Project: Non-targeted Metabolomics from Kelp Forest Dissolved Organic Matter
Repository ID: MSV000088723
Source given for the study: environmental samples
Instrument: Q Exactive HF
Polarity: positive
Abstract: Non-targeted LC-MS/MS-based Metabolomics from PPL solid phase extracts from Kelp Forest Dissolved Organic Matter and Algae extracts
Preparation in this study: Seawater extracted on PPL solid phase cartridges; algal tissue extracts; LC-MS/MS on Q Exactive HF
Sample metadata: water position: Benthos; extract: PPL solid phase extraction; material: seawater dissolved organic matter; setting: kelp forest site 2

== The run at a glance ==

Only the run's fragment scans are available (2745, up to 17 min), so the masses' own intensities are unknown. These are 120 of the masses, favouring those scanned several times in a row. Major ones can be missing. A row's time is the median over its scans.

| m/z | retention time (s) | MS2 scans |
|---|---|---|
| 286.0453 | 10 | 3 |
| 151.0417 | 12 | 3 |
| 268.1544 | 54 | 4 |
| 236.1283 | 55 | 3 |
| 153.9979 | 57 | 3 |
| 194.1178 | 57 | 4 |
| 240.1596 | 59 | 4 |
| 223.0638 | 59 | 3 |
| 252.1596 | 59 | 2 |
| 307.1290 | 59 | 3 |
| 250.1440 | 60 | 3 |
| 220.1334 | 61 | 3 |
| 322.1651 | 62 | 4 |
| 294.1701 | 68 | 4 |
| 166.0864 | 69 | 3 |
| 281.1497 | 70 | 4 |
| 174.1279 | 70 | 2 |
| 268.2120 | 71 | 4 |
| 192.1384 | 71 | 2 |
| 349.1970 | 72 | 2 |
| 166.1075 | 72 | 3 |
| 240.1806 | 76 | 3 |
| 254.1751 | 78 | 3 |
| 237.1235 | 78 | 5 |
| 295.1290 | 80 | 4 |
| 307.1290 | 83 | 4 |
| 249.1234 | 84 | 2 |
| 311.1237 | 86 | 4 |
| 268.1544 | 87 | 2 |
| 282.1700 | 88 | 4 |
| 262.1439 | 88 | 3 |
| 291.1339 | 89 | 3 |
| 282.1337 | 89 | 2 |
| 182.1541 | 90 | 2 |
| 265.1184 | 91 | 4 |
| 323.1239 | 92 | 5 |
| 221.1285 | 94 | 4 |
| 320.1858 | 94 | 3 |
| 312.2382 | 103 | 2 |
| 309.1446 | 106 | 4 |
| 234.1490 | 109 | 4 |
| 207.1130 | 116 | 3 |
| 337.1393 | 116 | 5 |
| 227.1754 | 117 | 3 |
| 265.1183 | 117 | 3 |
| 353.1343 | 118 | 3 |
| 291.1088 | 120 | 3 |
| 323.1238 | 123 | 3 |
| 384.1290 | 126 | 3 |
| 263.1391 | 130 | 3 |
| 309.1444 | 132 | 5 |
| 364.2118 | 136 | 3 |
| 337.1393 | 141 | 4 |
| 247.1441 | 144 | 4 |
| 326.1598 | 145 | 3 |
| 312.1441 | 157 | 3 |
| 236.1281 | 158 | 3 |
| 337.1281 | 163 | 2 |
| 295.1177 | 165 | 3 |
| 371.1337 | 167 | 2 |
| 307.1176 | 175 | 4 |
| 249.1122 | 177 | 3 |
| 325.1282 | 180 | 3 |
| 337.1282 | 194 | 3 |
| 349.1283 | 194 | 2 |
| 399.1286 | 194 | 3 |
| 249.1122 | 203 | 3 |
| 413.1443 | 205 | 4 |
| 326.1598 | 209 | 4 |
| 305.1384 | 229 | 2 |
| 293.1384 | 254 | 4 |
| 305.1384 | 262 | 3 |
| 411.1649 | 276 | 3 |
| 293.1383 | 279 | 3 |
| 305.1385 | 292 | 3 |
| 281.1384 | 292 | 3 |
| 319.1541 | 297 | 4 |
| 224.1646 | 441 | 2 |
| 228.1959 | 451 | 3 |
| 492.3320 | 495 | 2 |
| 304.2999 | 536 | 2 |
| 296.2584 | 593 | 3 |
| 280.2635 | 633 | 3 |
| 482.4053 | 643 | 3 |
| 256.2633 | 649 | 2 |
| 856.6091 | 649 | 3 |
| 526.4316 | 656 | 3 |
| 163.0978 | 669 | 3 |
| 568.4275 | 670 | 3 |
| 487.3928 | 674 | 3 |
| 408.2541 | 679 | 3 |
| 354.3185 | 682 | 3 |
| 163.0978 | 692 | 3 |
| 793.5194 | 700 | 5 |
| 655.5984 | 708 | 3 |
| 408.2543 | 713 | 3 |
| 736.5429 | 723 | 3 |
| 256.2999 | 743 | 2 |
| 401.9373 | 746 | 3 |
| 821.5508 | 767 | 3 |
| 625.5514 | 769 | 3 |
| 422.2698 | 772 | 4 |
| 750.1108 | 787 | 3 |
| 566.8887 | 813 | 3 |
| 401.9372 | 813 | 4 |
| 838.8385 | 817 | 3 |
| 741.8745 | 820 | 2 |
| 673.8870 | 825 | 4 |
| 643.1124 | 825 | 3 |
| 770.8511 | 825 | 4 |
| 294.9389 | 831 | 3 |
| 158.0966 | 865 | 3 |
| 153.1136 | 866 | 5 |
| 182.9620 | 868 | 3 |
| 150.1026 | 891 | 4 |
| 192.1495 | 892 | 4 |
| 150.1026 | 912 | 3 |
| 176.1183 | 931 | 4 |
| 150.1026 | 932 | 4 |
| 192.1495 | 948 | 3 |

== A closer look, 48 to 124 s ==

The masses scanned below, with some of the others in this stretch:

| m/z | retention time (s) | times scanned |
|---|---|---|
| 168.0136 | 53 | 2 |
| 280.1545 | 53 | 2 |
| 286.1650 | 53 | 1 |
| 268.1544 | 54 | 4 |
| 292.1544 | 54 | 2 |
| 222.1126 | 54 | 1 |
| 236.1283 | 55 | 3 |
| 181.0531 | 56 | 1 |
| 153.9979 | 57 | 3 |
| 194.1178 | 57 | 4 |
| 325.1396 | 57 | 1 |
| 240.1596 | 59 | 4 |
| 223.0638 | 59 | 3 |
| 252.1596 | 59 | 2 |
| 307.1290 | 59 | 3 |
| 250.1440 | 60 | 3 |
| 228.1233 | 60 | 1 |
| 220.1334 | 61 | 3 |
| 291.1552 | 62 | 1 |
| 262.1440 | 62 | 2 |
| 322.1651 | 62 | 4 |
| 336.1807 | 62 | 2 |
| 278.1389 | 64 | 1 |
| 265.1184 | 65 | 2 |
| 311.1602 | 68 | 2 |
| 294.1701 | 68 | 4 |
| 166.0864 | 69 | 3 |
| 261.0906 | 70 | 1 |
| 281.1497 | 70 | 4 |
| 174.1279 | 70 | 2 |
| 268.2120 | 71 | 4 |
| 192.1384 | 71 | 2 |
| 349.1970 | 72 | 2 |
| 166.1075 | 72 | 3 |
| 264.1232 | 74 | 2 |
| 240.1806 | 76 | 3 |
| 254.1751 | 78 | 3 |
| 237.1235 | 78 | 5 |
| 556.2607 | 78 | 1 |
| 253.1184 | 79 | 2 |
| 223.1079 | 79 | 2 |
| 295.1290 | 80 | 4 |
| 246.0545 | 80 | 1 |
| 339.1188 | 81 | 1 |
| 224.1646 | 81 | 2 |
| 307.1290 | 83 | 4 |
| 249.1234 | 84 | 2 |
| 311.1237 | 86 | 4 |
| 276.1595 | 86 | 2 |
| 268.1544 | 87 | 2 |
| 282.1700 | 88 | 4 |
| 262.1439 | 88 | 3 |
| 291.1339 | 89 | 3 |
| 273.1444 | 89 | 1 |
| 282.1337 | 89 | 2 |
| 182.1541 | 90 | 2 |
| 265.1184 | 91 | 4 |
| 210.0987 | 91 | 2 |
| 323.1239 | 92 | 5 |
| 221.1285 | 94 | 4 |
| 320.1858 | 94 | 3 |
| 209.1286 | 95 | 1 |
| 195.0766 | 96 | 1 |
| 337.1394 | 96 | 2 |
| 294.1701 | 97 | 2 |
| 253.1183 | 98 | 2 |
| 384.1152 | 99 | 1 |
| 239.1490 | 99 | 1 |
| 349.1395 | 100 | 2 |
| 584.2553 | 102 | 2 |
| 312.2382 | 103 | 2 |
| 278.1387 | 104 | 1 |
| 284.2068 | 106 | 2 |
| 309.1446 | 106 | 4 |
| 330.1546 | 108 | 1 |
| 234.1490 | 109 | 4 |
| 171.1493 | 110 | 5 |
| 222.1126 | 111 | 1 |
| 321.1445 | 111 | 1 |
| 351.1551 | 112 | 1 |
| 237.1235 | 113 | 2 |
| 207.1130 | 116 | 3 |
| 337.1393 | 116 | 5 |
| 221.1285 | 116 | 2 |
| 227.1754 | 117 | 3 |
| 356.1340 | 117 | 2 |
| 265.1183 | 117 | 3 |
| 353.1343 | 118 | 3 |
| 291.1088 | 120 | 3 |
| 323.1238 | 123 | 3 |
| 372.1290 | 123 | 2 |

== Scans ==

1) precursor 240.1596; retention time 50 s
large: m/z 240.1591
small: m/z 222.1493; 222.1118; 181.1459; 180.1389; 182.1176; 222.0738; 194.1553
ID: Ion C13H22NO3+, likely [M+H]+ of C13H21NO3; structure open. (p = 0.84).
Peaks: 180.1389 C11H18NO+ (loss of C2H4O2) | 182.1176 C10H16NO2+ (loss of C3H6O) | 194.1553 C12H20NO+ (loss of CH2O2) | 222.1493 C13H20NO2+ (loss of H2O) | 240.1591 precursor

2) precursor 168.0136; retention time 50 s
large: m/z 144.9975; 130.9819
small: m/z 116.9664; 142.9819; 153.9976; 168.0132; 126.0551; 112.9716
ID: Reads as inorganic or metal-containing ion. This scan alone may not settle the call. (p = 0.78)

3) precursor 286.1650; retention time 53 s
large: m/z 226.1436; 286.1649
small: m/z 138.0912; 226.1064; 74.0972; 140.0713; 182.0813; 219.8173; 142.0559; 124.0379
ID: The ion is C14H24NO5+. (p = 0.99).
Peaks: 138.0912 C8H12NO+ (loss of C6H12O4) | 226.1436 C12H20NO3+ (loss of C2H4O2) | 286.1649 precursor

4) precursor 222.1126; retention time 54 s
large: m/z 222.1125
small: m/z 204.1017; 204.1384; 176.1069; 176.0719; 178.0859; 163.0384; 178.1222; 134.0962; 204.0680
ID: Ion C12H16NO3+, likely [M+H]+ of C12H15NO3; structure open. (p = 0.78).
Peaks: 134.0962 C9H12N+ (loss of C3H4O3) | 176.0719 C10H10NO2+ (loss of C2H6O) | 176.1069 C11H14NO+ (loss of CH2O2) | 178.0859 C10H12NO2+ (loss of C2H4O) | 204.1017 C12H14NO2+ (loss of H2O) | 222.1125 precursor

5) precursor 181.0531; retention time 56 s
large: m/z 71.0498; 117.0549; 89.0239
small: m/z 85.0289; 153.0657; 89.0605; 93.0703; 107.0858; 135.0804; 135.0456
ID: Ion formula probably C6H13O4S+. This spectrum alone may not be enough to confirm it. (p = 0.82).
Peaks: 71.0498 C4H7O+ (loss of C2H6O3S) | 85.0289 C4H5O2+ | 89.0239 C3H5O3+ (loss of C3H8OS) | 89.0605 C4H9O2+ (loss of C2H4O2S) | 117.0549 C5H9O3+ (loss of CH4OS)

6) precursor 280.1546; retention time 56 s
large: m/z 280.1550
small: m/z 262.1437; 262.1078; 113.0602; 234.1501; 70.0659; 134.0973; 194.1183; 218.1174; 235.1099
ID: The ion is C15H22NO4+. (p = 0.95).
Peaks: 70.0659 C4H8N+ | 113.0602 C6H9O2+ (loss of C9H13NO2) | 134.0973 C9H12N+ (loss of C6H10O4) | 194.1183 C11H16NO2+ (loss of C4H6O2) | 218.1174 C13H16NO2+ (loss of C2H6O2) | 234.1501 C14H20NO2+ (loss of CH2O2) | 262.1437 C15H20NO3+ (loss of H2O) | 280.1550 precursor

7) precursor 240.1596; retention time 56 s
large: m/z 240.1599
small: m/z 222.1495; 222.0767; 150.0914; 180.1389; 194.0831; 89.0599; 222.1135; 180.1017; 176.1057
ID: The ion is C13H22NO3+. (p = 0.95).
Peaks: 150.0914 C9H12NO+ (loss of C4H10O2) | 180.1017 C10H14NO2+ (loss of C3H8O) | 180.1389 C11H18NO+ (loss of C2H4O2) | 222.1495 C13H20NO2+ (loss of H2O) | 240.1599 precursor

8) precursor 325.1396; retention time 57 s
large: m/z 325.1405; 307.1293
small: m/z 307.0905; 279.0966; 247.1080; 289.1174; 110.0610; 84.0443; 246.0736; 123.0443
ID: Ion formula probably C15H21N2O6+. This ion alone may not settle the call. (p = 0.74).
Peaks: 84.0443 C4H6NO+ | 110.0610 C6H8NO+ | 123.0443 C7H7O2+ | 247.1080 C13H15N2O3+ (loss of C2H6O3) | 307.1293 C15H19N2O5+ (loss of H2O) | 325.1405 precursor

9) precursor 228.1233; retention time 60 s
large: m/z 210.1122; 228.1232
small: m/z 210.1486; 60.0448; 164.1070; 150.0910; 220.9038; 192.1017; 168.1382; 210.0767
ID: The ion is C11H18NO4+. (p = 1.00).
Peaks: 60.0448 C2H6NO+ (loss of C9H12O3) | 150.0910 C9H12NO+ (loss of C2H6O3) | 164.1070 C10H14NO+ (loss of CH2O2 + H2O) | 192.1017 C11H14NO2+ (loss of 2 H2O) | 210.1122 C11H16NO3+ (loss of H2O) | 228.1232 precursor

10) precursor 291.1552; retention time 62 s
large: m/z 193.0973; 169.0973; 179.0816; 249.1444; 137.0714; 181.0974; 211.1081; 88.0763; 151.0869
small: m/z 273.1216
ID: Ion C12H23N2O6+, likely [M+H]+ of C12H22N2O6; structure open. (p = 0.95).
Peaks: 88.0763 C4H10NO+ | 137.0714 C7H9N2O+ | 151.0869 C8H11N2O+ | 169.0973 C8H13N2O2+ (loss of C4H10O4) | 179.0816 C9H11N2O2+ | 181.0974 C9H13N2O2+ | 193.0973 C10H13N2O2+ | 211.1081 C10H15N2O3+ | 249.1444 C10H21N2O5+ (loss of C2H2O) | 273.1216 C12H19NO6+•

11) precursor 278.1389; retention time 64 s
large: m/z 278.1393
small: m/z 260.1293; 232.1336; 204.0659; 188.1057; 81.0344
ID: Ion C15H20NO4+, likely [M+H]+ of C15H19NO4; structure open. (p = 0.91).
Possible structures for C15H19NO4 [M+H]+ (probability): O=C(O)C1C2C=CC3(CN(C4CCCCC4)C(=O)C13)O2: 7% | 3'-Deaminofusarochromanone, CC1(C)CC(=O)c2c(ccc(C(=O)CCCO)c2N)O1: 3% | something else: 90%
Peaks: 81.0344 C5H5O+ (loss of C10H15NO3) | 204.0659 C11H10NO3+ (loss of C4H10O) | 232.1336 C14H18NO2+ (loss of CH2O2) | 260.1293 C15H18NO3+ (loss of H2O) | 278.1393 precursor

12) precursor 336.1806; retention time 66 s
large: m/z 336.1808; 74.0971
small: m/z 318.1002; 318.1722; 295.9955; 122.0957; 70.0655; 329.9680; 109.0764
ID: Ion formula probably C18H26NO5+.

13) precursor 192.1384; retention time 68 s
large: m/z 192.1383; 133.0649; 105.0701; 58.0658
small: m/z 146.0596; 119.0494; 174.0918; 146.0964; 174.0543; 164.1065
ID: The ion is C12H18NO+. (p = 1.00).
Possible structures for C12H18NO [M]+ (probability): trimethyl-[2-(4-methylphenyl)-2-oxoethyl]azanium, Cc1ccc(C(=O)C[N+](C)(C)C)cc1: 25% | something else: 75%
Peaks: 58.0658 C3H8N+ (loss of C9H10O) | 105.0701 C8H9+ (loss of C4H9NO) | 119.0494 C8H7O+ (loss of C4H11N) | 133.0649 C9H9O+ (loss of C3H9N) | 146.0964 C10H12N+ (loss of C2H6O) | 192.1383 precursor

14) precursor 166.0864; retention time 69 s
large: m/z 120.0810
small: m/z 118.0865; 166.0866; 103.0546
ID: Phenylalanine, NC(Cc1ccccc1)C(=O)O; C9H11NO2, [M+H]+. No standard was run. (p = 0.92).
Possible structures for C9H11NO2 [M+H]+ (probability): Phenylalanine, NC(Cc1ccccc1)C(=O)O: 92% | something else: 8%
Peaks: 120.0810 C8H10N+ phenylalanine immonium | 166.0866 precursor

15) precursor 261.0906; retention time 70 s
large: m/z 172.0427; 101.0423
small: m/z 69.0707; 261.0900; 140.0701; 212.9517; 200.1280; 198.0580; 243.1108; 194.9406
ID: Ion C10H17N2O4S+, likely [M+H]+ of C10H16N2O4S; structure open. (p = 0.91).
Peaks: 69.0707 C5H9+ (loss of C5H8N2O4S) | 101.0423 C5H9S+ (loss of C5H8N2O4) | 140.0701 C7H10NO2+ (loss of C3H7NO2S) | 172.0427 C7H10NO2S+ (loss of C3H7NO2) | 261.0900 precursor

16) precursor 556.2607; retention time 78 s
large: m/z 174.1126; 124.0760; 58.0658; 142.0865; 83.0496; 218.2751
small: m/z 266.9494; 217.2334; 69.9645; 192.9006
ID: Small ions: 174.1126 C8H16NO3+, 142.0865 C7H12NO2+, 124.0760 C7H10NO+, 83.0496 C5H7O+.

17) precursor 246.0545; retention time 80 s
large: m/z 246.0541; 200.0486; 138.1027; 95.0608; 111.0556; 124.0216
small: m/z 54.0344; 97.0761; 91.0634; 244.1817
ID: Neutral losses: CH2O2 to 200.0486. Small ions: 138.1027 C7H12N3+, 111.0556 C5H7N2O+, 97.0761 C5H9N2+, 95.0608 C5H7N2+, 54.0344 C3H4N+.

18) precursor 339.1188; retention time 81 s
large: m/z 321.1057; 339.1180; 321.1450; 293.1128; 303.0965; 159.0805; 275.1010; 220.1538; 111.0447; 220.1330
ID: Ion formula probably C15H19N2O7+. This scan alone may not settle the call.

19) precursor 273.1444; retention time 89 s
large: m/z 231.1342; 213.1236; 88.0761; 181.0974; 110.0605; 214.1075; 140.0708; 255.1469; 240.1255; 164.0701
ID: The ion is C12H21N2O5+. (p = 0.98).
Peaks: 88.0761 C4H10NO+ (loss of C8H11NO4) | 110.0605 C6H8NO+ (loss of C6H13NO4) | 140.0708 C7H10NO2+ (loss of C5H11NO3) | 181.0974 C9H13N2O2+ (loss of C3H8O3) | 213.1236 C10H17N2O3+ (loss of C2H4O2) | 214.1075 C10H16NO4+ (loss of C2H5NO) | 231.1342 C10H19N2O4+ (loss of C2H2O)

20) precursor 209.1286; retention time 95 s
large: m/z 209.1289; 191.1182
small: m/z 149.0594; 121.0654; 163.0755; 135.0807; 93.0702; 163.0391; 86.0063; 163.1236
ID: The ion is C11H17N2O2+. (p = 0.99).
Peaks: 93.0702 C7H9+ (loss of C4H8N2O2) | 121.0654 C8H9O+ (loss of C3H8N2O) | 135.0807 C9H11O+ (loss of C2H6N2O) | 149.0594 C9H9O2+ (loss of C2H8N2) | 163.0755 C10H11O2+ (loss of CH6N2) | 163.1236 C10H15N2+ (loss of CH2O2) | 191.1182 C11H15N2O+ (loss of H2O) | 209.1289 precursor

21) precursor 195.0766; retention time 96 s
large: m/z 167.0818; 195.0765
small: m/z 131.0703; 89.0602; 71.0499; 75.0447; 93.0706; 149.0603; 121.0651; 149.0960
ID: The ion is C9H11N2O3+. (p = 1.00).
Peaks: 71.0499 C4H7O+ (loss of C5H4N2O2) | 75.0447 C3H7O2+ (loss of C6H4N2O) | 93.0706 C7H9+ (loss of C2H2N2O3) | 121.0651 C8H9O+ (loss of CH2N2O2) | 167.0818 C8H11N2O2+ (loss of CO) | 195.0765 precursor

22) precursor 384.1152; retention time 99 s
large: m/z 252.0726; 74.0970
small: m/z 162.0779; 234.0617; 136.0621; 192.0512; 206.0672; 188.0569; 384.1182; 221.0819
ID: C14H17N5O8, [M+H]+: S-N6-succinyladenosine or an isomer (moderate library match). n1cn(C2OC(CO)C(O)C2O)c2ncnc(NC(CC(=O)O)C(=O)O)c12.
Peaks: 136.0621 C5H6N5+ | 162.0779 C7H8N5+ | 192.0512 C6H10NO6+ (loss of C8H8N4O2) | 234.0617 C8H12NO7+ (loss of C6H6N4O) | 384.1182 precursor

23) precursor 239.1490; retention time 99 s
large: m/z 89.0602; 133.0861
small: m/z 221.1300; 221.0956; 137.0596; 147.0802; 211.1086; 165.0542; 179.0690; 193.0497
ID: Ion C10H23O6+, likely [M+H]+ of C10H22O6; structure open. (p = 0.98).
Possible structures for C10H22O6 [M+H]+ (probability): pentaethylene glycol, OCCOCCOCCOCCOCCO: 43% | something else: 57%
Peaks: 89.0602 C4H9O2+ (loss of C6H14O4) | 133.0861 C6H13O3+ (loss of C4H10O3)

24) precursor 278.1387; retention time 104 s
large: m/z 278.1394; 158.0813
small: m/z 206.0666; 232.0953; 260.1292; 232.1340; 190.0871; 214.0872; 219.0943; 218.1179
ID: The ion is C15H20NO4+. (p = 0.97).
Peaks: 158.0813 C7H12NO3+ (loss of C8H8O) | 190.0871 C11H12NO2+ (loss of C4H8O2) | 214.0872 C13H12NO2+ | 218.1179 C13H16NO2+ (loss of C2H4O2) | 232.1340 C14H18NO2+ (loss of CH2O2) | 260.1292 C15H18NO3+ (loss of H2O) | 278.1394 precursor

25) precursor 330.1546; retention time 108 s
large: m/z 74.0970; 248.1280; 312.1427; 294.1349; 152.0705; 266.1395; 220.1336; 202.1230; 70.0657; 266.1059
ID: Ion C15H24NO7+, likely [M+H]+ of C15H23NO7; structure open. (p = 0.78).
Peaks: 70.0657 C4H8N+ | 74.0970 C4H12N+ | 152.0705 C8H10NO2+ (loss of C7H14O5) | 202.1230 C13H16NO+ | 220.1336 C13H18NO2+ (loss of C2H6O5) | 248.1280 C14H18NO3+ | 266.1395 C14H20NO4+ (loss of CH2O2 + H2O) | 294.1349 C15H20NO5+ (loss of 2 H2O)

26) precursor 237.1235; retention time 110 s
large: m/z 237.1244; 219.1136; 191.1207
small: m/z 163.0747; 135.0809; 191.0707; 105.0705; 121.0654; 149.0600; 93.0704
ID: Ion C12H17N2O3+, likely [M+H]+ of C12H16N2O3; structure open. (p = 0.85).
Possible structures for C12H16N2O3 [M+H]+ (probability): Cyclobarbital, CCC1(C2=CCCCC2)C(=O)NC(=O)NC1=O: 50% | Hexobarbital, CN1C(=O)NC(=O)C(C)(C2=CCCCC2)C1=O: 27% | CC1=CCC(C2(C)CC(C(N)=O)=NO2)CC1=O: 5% | something else: 18%
Peaks: 93.0704 C7H9+ (loss of C5H8N2O3) | 105.0705 C8H9+ (loss of C4H8N2O3) | 121.0654 C8H9O+ (loss of C4H8N2O2) | 135.0809 C9H11O+ (loss of C3H6N2O2) | 149.0600 C9H9O2+ (loss of C3H8N2O) | 191.0707 C11H11O3+ (loss of CH6N2) | 219.1136 C12H15N2O2+ (loss of H2O) | 237.1244 precursor

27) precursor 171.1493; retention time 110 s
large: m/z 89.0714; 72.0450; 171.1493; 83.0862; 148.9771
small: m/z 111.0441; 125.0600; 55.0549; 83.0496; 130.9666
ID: [M+H]+ of C9H18N2O; best candidate, uncertain: 3-Cyclohexyl-1,1-dimethylurea, CN(C)C(=O)NC1CCCCC1. (p = 0.53).
Possible structures for C9H18N2O [M+H]+ (probability): 3-Cyclohexyl-1,1-dimethylurea, CN(C)C(=O)NC1CCCCC1: 53% | something else: 47%
Peaks: 55.0549 C4H7+ (loss of C5H12N2O) | 72.0450 C3H6NO+ (loss of C6H13N) | 83.0496 C5H7O+ (loss of C4H12N2) | 83.0862 C6H11+ (loss of C3H8N2O) | 89.0714 C3H9N2O+ (loss of C6H10) | 171.1493 precursor

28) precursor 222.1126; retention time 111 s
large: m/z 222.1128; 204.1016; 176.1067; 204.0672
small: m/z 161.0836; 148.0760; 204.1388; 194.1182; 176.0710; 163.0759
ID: Ion C12H16NO3+, likely [M+H]+ of C12H15NO3; structure open. (p = 0.87).
Peaks: 148.0760 C9H10NO+ (loss of C3H6O2) | 161.0836 C10H11NO+• | 163.0759 C10H11O2+ (loss of C2H5NO) | 176.0710 C10H10NO2+ (loss of C2H6O) | 176.1067 C11H14NO+ (loss of CH2O2) | 194.1182 C11H16NO2+ (loss of CO) | 204.1016 C12H14NO2+ (loss of H2O) | 222.1128 precursor

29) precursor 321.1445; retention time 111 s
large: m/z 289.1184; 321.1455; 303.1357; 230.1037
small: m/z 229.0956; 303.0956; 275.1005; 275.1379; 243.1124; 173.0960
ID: The ion is C16H21N2O5+. (p = 0.99).
Peaks: 173.0960 C12H13O+ (loss of C4H8N2O4) | 229.0956 C10H15NO5+• | 230.1037 C10H16NO5+ (loss of C6H5N) | 289.1184 C15H17N2O4+ (loss of CH4O) | 303.1357 C16H19N2O4+ (loss of H2O) | 321.1455 precursor

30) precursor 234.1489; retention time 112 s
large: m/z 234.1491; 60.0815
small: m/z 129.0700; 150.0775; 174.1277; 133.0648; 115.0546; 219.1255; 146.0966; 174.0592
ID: The ion is C14H20NO2+. (p = 0.97).
Peaks: 60.0815 C3H10N+ (loss of C11H10O2) | 115.0546 C9H7+ (loss of C5H13NO2) | 129.0700 C10H9+ (loss of C4H11NO2) | 133.0648 C9H9O+ (loss of C5H11NO) | 146.0966 C10H12N+ (loss of C4H8O2) | 174.1277 C12H16N+ (loss of C2H4O2) | 219.1255 C13H17NO2+• | 234.1491 precursor

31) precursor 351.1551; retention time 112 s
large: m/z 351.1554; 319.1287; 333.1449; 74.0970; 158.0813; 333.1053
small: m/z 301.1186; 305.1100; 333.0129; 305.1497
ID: Ion C17H23N2O6+, likely [M+H]+ of C17H22N2O6; structure open. This scan alone may not settle the call. (p = 0.74).
Peaks: 74.0970 C4H12N+ | 158.0813 C7H12NO3+ (loss of C10H11NO3) | 301.1186 C16H17N2O4+ | 305.1497 C16H21N2O4+ (loss of CH2O2) | 333.1449 C17H21N2O5+ (loss of H2O) | 351.1554 precursor

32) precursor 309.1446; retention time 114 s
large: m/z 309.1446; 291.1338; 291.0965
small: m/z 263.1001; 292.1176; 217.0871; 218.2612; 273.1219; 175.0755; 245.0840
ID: Ion C15H21N2O5+, likely [M+H]+ of C15H20N2O5; structure open.

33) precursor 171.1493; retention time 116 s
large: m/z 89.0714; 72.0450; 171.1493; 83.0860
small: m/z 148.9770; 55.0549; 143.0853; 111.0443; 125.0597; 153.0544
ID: [M+H]+ of C9H18N2O; best candidate, uncertain: 3-Cyclohexyl-1,1-dimethylurea, CN(C)C(=O)NC1CCCCC1. (p = 0.63).
Possible structures for C9H18N2O [M+H]+ (probability): 3-Cyclohexyl-1,1-dimethylurea, CN(C)C(=O)NC1CCCCC1: 63% | something else: 37%
Peaks: 55.0549 C4H7+ (loss of C5H12N2O) | 72.0450 C3H6NO+ (loss of C6H13N) | 83.0860 C6H11+ (loss of C3H8N2O) | 89.0714 C3H9N2O+ (loss of C6H10) | 171.1493 precursor

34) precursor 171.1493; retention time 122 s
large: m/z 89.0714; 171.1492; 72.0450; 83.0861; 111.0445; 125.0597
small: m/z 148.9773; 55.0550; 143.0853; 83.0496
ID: [M+H]+ of C9H18N2O; best candidate, uncertain: 3-Cyclohexyl-1,1-dimethylurea, CN(C)C(=O)NC1CCCCC1. (p = 0.61).
Possible structures for C9H18N2O [M+H]+ (probability): 3-Cyclohexyl-1,1-dimethylurea, CN(C)C(=O)NC1CCCCC1: 61% | something else: 39%
Peaks: 55.0550 C4H7+ (loss of C5H12N2O) | 72.0450 C3H6NO+ (loss of C6H13N) | 83.0496 C5H7O+ (loss of C4H12N2) | 83.0861 C6H11+ (loss of C3H8N2O) | 89.0714 C3H9N2O+ (loss of C6H10) | 171.1492 precursor

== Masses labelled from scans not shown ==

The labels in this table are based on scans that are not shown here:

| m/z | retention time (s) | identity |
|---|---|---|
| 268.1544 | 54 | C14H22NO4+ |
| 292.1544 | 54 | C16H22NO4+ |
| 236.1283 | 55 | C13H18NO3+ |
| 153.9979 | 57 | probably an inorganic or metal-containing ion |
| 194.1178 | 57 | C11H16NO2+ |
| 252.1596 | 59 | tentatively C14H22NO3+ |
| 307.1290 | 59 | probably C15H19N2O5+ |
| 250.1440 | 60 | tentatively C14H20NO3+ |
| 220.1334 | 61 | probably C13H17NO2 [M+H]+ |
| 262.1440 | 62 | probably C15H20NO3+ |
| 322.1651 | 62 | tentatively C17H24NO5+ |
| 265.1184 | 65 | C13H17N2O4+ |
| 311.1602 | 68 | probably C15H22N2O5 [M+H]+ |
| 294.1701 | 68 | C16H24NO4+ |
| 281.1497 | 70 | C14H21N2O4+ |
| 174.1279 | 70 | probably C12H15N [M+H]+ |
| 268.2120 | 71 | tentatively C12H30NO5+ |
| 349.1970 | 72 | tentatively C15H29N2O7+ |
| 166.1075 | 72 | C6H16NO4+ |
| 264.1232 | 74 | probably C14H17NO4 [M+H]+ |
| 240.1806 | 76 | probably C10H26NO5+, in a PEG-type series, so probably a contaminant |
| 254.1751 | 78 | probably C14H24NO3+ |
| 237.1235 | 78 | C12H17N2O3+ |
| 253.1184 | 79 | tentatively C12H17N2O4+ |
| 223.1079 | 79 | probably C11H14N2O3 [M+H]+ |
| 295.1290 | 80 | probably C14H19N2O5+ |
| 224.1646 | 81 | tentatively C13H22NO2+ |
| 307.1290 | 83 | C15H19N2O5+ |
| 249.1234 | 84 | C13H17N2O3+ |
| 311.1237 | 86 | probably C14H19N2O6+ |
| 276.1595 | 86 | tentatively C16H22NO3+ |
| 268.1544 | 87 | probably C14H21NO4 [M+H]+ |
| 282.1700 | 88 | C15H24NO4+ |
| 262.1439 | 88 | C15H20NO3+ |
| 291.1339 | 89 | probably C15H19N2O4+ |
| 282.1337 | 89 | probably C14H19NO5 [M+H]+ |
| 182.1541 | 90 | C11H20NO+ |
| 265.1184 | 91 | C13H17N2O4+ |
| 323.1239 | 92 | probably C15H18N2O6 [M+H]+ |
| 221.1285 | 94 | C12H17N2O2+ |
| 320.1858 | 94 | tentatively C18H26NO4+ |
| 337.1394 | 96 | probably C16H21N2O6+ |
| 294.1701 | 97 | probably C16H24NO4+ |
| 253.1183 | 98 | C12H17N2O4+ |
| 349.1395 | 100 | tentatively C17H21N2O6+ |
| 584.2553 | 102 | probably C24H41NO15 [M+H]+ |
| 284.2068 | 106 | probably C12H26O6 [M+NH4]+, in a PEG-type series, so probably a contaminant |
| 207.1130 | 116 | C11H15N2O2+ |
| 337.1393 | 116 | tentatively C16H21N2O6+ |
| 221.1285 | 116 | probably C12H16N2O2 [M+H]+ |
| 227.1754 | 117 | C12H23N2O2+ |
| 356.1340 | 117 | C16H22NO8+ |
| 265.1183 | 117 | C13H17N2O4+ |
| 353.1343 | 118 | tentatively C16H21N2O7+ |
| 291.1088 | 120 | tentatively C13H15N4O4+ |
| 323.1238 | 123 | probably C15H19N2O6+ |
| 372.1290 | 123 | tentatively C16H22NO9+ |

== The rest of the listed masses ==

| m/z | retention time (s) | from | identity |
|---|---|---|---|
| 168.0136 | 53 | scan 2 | probably an inorganic or metal-containing ion |
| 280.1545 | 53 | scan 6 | C15H22NO4+ |
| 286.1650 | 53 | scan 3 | C14H24NO5+ |
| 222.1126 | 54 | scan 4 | probably C12H15NO3 [M+H]+ |
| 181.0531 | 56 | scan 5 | tentatively C6H13O4S+ |
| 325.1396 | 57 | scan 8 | tentatively C15H21N2O6+ |
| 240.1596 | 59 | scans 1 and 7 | probably C13H21NO3 [M+H]+ |
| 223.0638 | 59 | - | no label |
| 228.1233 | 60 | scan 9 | C11H18NO4+ |
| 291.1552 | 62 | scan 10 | probably C12H22N2O6 [M+H]+ |
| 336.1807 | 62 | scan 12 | tentatively C18H26NO5+ |
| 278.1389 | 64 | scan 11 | probably C15H19NO4 [M+H]+ |
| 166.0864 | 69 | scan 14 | Phenylalanine, C9H11NO2 [M+H]+ |
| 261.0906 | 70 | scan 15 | probably C10H16N2O4S [M+H]+ |
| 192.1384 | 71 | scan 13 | C12H18NO+ |
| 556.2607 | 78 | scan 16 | no label |
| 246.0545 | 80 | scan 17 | no label |
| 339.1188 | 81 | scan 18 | tentatively C15H19N2O7+ |
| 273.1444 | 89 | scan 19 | C12H21N2O5+ |
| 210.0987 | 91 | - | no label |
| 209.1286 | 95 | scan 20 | C11H17N2O2+ |
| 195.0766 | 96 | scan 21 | C9H11N2O3+ |
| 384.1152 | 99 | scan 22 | tentatively S-N6-succinyladenosine or an isomer, C14H17N5O8 [M+H]+ |
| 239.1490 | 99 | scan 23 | probably C10H22O6 [M+H]+ |
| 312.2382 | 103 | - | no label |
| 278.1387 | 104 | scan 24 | C15H20NO4+ |
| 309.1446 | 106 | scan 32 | probably C15H20N2O5 [M+H]+ |
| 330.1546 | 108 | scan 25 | probably C15H23NO7 [M+H]+ |
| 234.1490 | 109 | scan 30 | C14H20NO2+ |
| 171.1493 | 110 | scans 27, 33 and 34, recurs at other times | tentatively 3-Cyclohexyl-1,1-dimethylurea, C9H18N2O [M+H]+ (perhaps background, or a peak's tail) |
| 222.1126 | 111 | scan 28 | probably C12H15NO3 [M+H]+ |
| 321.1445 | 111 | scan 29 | C16H21N2O5+ |
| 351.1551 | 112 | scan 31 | probably C17H22N2O6 [M+H]+ |
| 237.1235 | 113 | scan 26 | probably C12H16N2O3 [M+H]+ |